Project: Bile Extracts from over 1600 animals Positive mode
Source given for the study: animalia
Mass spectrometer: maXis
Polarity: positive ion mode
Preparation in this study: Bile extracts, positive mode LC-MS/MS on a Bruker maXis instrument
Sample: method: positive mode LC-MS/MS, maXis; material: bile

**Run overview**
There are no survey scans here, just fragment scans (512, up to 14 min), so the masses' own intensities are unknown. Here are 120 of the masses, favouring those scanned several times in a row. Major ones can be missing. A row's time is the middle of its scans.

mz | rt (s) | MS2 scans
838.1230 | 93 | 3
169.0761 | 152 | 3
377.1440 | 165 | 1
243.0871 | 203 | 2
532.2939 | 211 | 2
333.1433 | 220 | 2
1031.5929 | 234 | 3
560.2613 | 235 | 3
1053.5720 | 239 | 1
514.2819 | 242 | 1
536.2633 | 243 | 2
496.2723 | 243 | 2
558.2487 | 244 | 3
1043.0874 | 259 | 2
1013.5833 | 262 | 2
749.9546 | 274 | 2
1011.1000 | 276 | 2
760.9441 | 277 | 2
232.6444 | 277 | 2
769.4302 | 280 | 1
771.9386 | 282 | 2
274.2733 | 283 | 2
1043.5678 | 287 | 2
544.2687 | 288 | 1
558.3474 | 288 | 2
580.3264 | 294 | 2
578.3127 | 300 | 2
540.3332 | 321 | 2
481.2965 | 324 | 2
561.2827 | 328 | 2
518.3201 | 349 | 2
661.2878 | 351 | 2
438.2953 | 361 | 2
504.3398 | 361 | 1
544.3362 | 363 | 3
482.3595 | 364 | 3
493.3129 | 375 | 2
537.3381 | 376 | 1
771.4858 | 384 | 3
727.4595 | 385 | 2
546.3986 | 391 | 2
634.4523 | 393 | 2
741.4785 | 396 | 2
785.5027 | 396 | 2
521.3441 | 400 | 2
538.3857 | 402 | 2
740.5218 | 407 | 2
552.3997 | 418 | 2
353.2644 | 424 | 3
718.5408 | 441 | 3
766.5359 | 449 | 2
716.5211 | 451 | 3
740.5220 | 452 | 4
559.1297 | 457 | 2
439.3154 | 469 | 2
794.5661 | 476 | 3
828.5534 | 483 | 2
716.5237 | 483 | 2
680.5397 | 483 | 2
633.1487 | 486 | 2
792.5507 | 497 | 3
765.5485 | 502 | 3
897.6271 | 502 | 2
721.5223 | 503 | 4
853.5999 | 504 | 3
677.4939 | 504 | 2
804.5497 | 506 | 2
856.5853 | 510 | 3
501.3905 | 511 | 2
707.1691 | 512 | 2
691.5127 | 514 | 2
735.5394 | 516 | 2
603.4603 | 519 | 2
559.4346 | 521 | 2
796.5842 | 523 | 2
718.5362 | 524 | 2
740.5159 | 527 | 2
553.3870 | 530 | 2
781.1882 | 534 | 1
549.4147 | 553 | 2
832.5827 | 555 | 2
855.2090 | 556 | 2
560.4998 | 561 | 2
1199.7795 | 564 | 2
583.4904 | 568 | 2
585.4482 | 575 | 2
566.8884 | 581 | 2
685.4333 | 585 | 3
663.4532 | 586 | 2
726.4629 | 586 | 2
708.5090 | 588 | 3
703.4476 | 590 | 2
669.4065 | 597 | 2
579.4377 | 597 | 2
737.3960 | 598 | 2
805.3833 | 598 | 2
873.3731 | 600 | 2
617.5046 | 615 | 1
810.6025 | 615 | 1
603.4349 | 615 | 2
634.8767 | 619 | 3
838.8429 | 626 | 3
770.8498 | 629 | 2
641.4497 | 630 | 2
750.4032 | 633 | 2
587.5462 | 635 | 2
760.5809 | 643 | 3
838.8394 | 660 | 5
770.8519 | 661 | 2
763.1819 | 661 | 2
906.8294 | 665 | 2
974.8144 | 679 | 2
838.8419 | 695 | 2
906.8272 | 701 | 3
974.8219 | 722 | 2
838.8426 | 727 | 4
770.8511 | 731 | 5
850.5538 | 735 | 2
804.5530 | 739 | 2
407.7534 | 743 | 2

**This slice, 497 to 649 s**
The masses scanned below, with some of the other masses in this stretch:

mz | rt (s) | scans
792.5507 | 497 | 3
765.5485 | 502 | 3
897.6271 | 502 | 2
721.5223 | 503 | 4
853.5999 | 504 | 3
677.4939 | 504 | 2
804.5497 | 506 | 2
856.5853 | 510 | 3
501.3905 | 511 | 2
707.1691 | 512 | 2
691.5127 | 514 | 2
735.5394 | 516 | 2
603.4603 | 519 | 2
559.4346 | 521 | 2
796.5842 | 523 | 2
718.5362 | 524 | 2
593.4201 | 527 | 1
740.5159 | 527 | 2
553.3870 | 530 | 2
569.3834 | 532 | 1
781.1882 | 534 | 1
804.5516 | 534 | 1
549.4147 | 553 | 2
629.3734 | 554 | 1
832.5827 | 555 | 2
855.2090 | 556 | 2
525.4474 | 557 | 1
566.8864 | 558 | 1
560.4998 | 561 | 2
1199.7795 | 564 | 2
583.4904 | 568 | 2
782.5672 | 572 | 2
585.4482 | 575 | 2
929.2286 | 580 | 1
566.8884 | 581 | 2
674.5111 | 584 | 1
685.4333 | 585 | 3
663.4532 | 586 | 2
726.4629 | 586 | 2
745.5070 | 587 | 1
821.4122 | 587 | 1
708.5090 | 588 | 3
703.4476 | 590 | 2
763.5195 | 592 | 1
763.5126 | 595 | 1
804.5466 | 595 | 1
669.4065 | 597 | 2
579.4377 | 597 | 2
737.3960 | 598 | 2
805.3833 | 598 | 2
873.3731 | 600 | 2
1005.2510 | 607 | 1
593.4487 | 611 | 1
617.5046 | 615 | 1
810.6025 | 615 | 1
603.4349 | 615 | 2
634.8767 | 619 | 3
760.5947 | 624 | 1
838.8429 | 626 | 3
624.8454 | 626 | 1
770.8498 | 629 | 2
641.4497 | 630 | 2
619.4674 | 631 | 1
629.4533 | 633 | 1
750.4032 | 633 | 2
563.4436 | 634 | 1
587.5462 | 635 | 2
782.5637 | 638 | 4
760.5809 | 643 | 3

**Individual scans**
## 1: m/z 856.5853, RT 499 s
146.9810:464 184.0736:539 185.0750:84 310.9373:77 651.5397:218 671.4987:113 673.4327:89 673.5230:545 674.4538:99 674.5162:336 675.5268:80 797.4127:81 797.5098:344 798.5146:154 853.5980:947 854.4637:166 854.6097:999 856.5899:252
Ion formula C48H84NNaO8P+; adduct and structure open. A better scan would help confirm this.

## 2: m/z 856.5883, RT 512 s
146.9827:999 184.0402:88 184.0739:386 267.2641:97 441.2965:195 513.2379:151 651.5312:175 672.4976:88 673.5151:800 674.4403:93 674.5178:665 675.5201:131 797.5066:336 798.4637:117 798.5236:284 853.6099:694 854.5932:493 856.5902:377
C48H84NNaO8P+; most likely C48H84NO8P as [M+Na]+. No structure assigned. Class: Glycerophospholipids. A better scan would help confirm this.
Fragment ions:
856.5902 = precursor
797.5066 = C45H75NaO8P+ loss of C3H9N
513.2379 = C27H39NaO6P+
184.0402 = C11H6NO2+

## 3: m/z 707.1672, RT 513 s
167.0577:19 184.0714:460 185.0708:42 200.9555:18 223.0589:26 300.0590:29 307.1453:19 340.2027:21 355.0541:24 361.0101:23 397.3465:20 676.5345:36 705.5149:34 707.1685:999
Likely siloxane background ion. A better scan would help confirm this.

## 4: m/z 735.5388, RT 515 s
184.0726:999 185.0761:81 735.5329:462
Tentatively the lipid SM 37:6;O2 (C42H75N2O6P, [M+H]+). A better scan would help confirm this.
Fragment ions:
184.0726 = C5H15NO4P+

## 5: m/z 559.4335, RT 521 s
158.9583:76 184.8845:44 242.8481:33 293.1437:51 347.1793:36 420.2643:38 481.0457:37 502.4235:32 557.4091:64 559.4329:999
Best ion formula, uncertain: C33H60NaO5+. A better scan would help confirm this.

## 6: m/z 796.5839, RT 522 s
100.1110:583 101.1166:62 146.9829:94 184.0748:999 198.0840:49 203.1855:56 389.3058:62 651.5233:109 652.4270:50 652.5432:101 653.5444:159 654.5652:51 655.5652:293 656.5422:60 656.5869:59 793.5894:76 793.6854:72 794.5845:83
Ion formula C45H83NO8P+; adduct and structure open. Class: Glycerophospholipids.
Fragment ions:
655.5652 = C43H75O4+
652.5432 = C39H75NO4P+
652.4270 = C36H63NO7P+
389.3058 = C25H41O3+
146.9829 = C4H4O4P+
100.1110 = C6H14N+

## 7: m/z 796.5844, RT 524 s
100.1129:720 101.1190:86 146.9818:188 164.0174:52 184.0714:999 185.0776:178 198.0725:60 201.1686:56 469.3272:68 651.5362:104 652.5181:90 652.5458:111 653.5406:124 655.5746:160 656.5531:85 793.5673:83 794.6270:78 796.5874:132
C45H83NO8P+; most likely C45H82NO8P as [M+H]+. No structure assigned.
Fragment ions:
796.5874 = precursor
655.5746 = C40H80O4P+
469.3272 = C23H50O7P+
184.0714 = C5H15NO4P+
100.1129 = C6H14N+

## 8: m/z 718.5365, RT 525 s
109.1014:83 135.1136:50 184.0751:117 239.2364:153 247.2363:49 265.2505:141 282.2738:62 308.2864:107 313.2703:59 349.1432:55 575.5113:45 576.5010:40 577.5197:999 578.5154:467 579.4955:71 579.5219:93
Ion formula C39H77NO8P+; adduct and structure open. Class: Glycerophospholipids.
Fragment ions:
579.4955 = C36H67O5+
578.5154 = C36H68NO4+
577.5197 = C37H69O4+
576.5010 = C36H66NO4+
313.2703 = C19H37O3+
265.2505 = C18H33O+
239.2364 = C16H31O+
184.0751 = C12H10NO+
109.1014 = C8H13+

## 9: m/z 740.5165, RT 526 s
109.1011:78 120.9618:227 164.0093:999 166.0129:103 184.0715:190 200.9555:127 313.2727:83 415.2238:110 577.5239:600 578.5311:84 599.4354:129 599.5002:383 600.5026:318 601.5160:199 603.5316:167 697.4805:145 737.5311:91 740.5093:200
Best ion formula, uncertain: C39H76NNaO8P+.
Fragment ions:
697.4805 = C37H71NaO8P+ loss of C2H5N
603.5316 = C37H72NaO4+
601.5160 = C37H70NaO4+
599.5002 = C37H68NaO4+
313.2727 = C19H37O3+
200.9555 = C4H3NaO6P+
109.1011 = C8H13+

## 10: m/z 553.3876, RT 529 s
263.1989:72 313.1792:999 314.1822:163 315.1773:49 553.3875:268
C30H58NaO5S+; most likely C30H58O5S as [M+Na]+. No structure assigned.
Chance of each structure for C30H58O5S [M+Na]+:
Didodecyl 3,3'-sulphinylbispropionate, CCCCCCCCCCCCOC(=O)CC[S+]([O-])CCC(=O)OCCCCCCCCCCCC (37%)
something else (63%)
Fragment ions:
553.3875 = precursor
313.1792 = C15H30NaO3S+

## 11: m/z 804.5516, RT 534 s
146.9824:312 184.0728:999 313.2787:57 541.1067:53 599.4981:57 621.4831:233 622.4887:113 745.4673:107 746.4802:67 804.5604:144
Ion formula C44H80NNaO8P+; adduct and structure open.

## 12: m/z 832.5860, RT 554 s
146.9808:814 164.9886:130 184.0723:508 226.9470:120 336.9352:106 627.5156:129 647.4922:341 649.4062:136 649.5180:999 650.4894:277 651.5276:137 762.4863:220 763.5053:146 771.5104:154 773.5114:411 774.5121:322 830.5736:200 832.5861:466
Probably PC 40:7, C48H82NO8P, as [M+H]+.
Fragment ions:
832.5861 = precursor
774.5121 = C44H73NO8P+ loss of C4H10
773.5114 = C45H74O8P+ loss of C3H9N
184.0723 = C5H15NO4P+

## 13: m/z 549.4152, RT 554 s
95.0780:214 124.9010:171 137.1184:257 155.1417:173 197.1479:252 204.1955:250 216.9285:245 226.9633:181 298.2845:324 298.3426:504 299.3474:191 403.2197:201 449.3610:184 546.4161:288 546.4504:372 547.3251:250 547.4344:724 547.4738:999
Best ion formula, uncertain: C31H58NaO6+. A better scan would help confirm this. Some main peaks are unassigned, so the spectrum may be mixed.

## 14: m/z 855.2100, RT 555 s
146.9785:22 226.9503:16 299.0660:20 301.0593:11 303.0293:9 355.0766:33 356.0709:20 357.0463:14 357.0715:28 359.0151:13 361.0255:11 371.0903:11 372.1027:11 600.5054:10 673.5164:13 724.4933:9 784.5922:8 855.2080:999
Best ion formula, uncertain: C42H40NaO18+. A better scan would help confirm this.
Fragment ions:
855.2080 = precursor
357.0463 = C14H13O11+
299.0660 = C18H12NaO3+

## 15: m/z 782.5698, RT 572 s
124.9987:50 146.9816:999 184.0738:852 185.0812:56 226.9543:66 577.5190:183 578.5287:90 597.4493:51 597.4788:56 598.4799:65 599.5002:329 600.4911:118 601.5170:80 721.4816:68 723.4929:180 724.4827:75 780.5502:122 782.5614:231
Best ion formula, uncertain: C42H82NNaO8P+. Class: Glycerophospholipids.
Fragment ions:
782.5614 = precursor
724.4827 = C38H72NNaO8P+ loss of C4H10
723.4929 = C39H73NaO8P+ loss of C3H9N
597.4493 = C31H66O8P+
185.0812 = C9H13O4+
146.9816 = C2H5NaO4P+

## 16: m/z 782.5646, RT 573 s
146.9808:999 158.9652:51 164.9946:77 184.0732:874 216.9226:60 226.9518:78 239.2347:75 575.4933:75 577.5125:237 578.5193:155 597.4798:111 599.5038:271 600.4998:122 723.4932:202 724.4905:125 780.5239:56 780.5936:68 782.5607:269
C42H82NNaO8P+; most likely C42H82NO8P as [M+Na]+. No structure assigned. Class: Glycerophospholipids.
Fragment ions:
782.5607 = precursor
724.4905 = C38H72NNaO8P+ loss of C4H10
723.4932 = C39H73NaO8P+ loss of C3H9N
239.2347 = C16H31O+
146.9808 = C2H5NaO4P+

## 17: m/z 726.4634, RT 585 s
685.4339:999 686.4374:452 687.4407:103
Tentative formulas, best first: C35H68NO14+ 0.12.

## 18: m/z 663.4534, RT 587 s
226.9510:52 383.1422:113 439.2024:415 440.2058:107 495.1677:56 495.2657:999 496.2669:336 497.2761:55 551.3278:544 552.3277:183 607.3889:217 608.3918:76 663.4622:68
Neutral formula C42H63O4P ([M+H]+); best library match Tris(2,4-di-tert-butylphenyl)phosphate, SMILES CC(C)(C)c1ccc(OP(=O)(Oc2ccc(C(C)(C)C)cc2C(C)(C)C)Oc2ccc(C(C)(C)C)cc2C(C)(C)C)c(C(C)(C)C)c1. Class: Organic acids and derivatives / Organic phosphoric acids and derivatives.
Fragment ions:
607.3889 = C38H56O4P+ loss of C4H8
551.3278 = C34H48O4P+
497.2761 = C30H42O4P+
495.2657 = C30H40O4P+
439.2024 = C26H32O4P+
383.1422 = C22H24O4P+

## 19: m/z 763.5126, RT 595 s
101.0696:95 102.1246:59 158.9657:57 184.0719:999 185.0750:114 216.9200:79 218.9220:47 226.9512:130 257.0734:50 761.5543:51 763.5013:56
Best ion formula, uncertain: C43H73NO8P+.

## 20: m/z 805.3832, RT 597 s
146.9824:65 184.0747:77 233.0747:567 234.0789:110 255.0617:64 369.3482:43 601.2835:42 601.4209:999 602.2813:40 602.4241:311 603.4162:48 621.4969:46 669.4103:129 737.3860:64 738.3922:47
Best ion formula, uncertain: C38H61O18+. This spectrum alone may not be enough to confirm it. Some main peaks are unassigned, so the spectrum may be mixed.

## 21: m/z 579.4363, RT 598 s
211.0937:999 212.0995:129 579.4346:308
[M+Na]+ of C36H60O4; a weak lead is CC(C)CCCC(C)C1CCC2C3CC=C4CC(OC(=O)CCCCCCCC(=O)O)CCC4(C)C3CCC12C or something close to it. Class: Steroids and steroid derivatives.
Chance of each structure for C36H60O4 [M+Na]+:
CC(C)CCCC(C)C1CCC2C3CC=C4CC(OC(=O)CCCCCCCC(=O)O)CCC4(C)C3CCC12C (46%)
COC(=O)CC(CC(C)C)C(=O)OC1CCC2(C)C(=CCC3C2CCC2(C)C(C(C)CCCC(C)C)CCC32)C1 (6%)
something else (48%)
Fragment ions:
579.4346 = precursor
211.0937 = C9H16NaO4+

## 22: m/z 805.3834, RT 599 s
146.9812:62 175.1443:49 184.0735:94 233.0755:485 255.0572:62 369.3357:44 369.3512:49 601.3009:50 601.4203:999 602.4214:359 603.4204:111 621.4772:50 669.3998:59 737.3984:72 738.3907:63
Best ion formula, uncertain: C38H61O18+. This spectrum alone may not be enough to confirm it. Some main peaks are unassigned, so the spectrum may be mixed.

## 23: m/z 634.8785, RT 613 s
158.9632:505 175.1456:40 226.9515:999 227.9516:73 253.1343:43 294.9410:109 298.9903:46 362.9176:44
Likely salt cluster ion.

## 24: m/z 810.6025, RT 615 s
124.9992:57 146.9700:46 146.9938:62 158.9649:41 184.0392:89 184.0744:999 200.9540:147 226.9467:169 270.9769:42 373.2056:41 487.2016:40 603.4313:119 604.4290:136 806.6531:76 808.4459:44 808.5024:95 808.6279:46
[M+H]+ of PC 38:4, C46H84NO8P (rule-based lipid annotation).
Fragment ions:
604.4290 = C32H63NO7P+
184.0392 = C11H6NO2+
124.9992 = C2H6O4P+

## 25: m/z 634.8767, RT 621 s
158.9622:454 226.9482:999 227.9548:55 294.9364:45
Likely salt cluster ion.

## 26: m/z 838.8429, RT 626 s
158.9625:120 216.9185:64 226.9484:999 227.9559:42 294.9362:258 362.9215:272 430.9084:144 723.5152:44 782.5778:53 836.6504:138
Likely salt cluster ion.

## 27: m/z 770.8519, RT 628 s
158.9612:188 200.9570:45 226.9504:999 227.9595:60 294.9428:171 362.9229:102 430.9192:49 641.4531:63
Likely salt cluster ion.

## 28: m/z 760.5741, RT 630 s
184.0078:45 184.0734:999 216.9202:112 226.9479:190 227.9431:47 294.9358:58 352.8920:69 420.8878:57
Probably PC 34:2, C42H80NO8P, as [M+H]+. The selected precursor is its M+2 isotope peak.

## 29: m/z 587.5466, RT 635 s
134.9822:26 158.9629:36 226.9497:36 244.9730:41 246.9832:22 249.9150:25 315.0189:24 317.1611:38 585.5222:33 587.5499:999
Likely inorganic or metal-containing ion. A better scan would help confirm this.

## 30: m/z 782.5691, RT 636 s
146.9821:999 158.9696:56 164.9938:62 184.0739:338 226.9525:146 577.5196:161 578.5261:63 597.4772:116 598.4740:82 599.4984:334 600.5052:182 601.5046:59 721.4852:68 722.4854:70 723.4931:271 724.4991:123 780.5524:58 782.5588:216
Probably PC 34:1, C42H82NO8P, as [M+Na]+.
Fragment ions:
782.5588 = precursor
723.4931 = C39H73NaO8P+ loss of C3H9N
146.9821 = C2H5NaO4P+

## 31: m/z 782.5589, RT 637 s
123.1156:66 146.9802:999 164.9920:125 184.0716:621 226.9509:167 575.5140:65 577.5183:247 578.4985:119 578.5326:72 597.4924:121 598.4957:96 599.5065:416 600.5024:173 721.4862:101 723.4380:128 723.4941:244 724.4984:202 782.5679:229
C42H82NNaO8P+; most likely C42H82NO8P as [M+Na]+. No structure assigned. A better scan would help confirm this.
Fragment ions:
782.5679 = precursor
723.4941 = C39H73NaO8P+ loss of C3H9N
599.5065 = C39H67O4+
578.5326 = C40H68NO+
164.9920 = C2H7NaO5P+
146.9802 = C2H5NaO4P+

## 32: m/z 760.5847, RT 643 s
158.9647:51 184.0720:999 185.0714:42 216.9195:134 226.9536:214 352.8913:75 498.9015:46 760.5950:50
[M+H]+ of PC 34:1, C42H82NO8P (rule-based lipid annotation).
Fragment ions:
184.0720 = C5H15NO4P+

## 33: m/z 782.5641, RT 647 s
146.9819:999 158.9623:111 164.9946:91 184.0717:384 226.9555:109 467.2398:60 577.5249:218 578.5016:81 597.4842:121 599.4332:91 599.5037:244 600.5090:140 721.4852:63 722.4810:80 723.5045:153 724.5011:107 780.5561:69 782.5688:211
Tentatively the lipid PC O-34:2;O (C42H82NO8P, [M+Na]+).
Fragment ions:
782.5688 = precursor
146.9819 = C2H5NaO4P+

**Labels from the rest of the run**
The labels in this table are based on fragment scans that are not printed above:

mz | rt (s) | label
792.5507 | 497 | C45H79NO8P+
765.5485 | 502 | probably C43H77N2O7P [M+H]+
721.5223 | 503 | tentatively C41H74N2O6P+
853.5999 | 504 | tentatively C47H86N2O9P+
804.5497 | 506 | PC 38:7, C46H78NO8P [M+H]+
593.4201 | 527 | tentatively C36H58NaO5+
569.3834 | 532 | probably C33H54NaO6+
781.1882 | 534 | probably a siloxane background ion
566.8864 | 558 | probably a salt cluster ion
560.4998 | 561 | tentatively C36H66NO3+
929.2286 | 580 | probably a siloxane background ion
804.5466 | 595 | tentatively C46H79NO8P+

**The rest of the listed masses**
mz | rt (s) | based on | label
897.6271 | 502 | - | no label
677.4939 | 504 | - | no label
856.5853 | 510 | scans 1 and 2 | probably C48H84NO8P [M+Na]+
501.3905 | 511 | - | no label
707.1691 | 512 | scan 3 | probably a siloxane background ion
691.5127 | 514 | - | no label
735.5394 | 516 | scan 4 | tentatively SM 37:6;O2, C42H75N2O6P [M+H]+
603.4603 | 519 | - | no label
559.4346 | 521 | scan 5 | tentatively C33H60NaO5+
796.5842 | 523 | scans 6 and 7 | probably C45H82NO8P [M+H]+
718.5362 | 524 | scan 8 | C39H77NO8P+
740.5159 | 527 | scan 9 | tentatively C39H76NNaO8P+
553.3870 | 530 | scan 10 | probably C30H58O5S [M+Na]+
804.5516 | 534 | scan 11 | C44H80NNaO8P+
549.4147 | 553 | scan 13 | tentatively C31H58NaO6+ (the spectrum may be mixed)
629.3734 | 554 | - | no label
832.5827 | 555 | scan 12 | likely PC 40:7, C48H82NO8P [M+H]+
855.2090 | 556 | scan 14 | tentatively C42H40NaO18+
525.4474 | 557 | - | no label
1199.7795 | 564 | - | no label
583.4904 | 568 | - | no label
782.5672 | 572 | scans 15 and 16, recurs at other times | probably C42H82NO8P [M+Na]+ (perhaps background, or a peak's tail)
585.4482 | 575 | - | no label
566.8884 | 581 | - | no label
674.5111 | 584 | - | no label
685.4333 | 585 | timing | probably [M+Na]+ of the molecule that gives 663.4532 (putatively Tris(2,4-di-tert-butylphenyl)phosphate), usually a lab contaminant
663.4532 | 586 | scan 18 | putatively Tris(2,4-di-tert-butylphenyl)phosphate, C42H63O4P [M+H]+, usually a lab contaminant
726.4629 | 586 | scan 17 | no label
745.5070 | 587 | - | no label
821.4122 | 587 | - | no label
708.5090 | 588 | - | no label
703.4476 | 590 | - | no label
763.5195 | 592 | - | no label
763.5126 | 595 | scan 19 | perhaps an isotope peak of C43H73NO8P+
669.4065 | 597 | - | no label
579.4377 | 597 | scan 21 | tentatively CC(C)CCCC(C)C1CCC2C3CC=C4CC(OC(=O)CCCCCCCC(=O)O)CCC4(C)C3CCC12C or an isomer, C36H60O4 [M+Na]+
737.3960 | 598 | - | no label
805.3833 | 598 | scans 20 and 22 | tentatively C38H61O18+ (the spectrum may be mixed)
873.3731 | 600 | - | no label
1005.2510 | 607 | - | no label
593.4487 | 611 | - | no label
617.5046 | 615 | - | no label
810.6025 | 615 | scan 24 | PC 38:4, C46H84NO8P [M+H]+
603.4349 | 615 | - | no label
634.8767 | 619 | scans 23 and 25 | probably a salt cluster ion
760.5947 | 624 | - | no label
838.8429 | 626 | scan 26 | probably a salt cluster ion
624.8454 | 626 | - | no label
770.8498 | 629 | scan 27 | probably a salt cluster ion
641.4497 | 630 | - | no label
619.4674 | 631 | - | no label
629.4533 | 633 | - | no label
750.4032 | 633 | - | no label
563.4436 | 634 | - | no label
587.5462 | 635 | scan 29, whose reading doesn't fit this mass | no label
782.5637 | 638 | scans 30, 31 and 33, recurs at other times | likely PC 34:1, C42H82NO8P [M+Na]+ (perhaps background, or a peak's tail)
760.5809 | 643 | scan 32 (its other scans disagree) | PC 34:1, C42H82NO8P [M+H]+

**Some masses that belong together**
- At 586 s, 2 masses probably come from one molecule, putatively Tris(2,4-di-tert-butylphenyl)phosphate (C42H63O4P), usually a lab contaminant: 663.4532 [M+H]+ and 685.4333 [M+Na]+.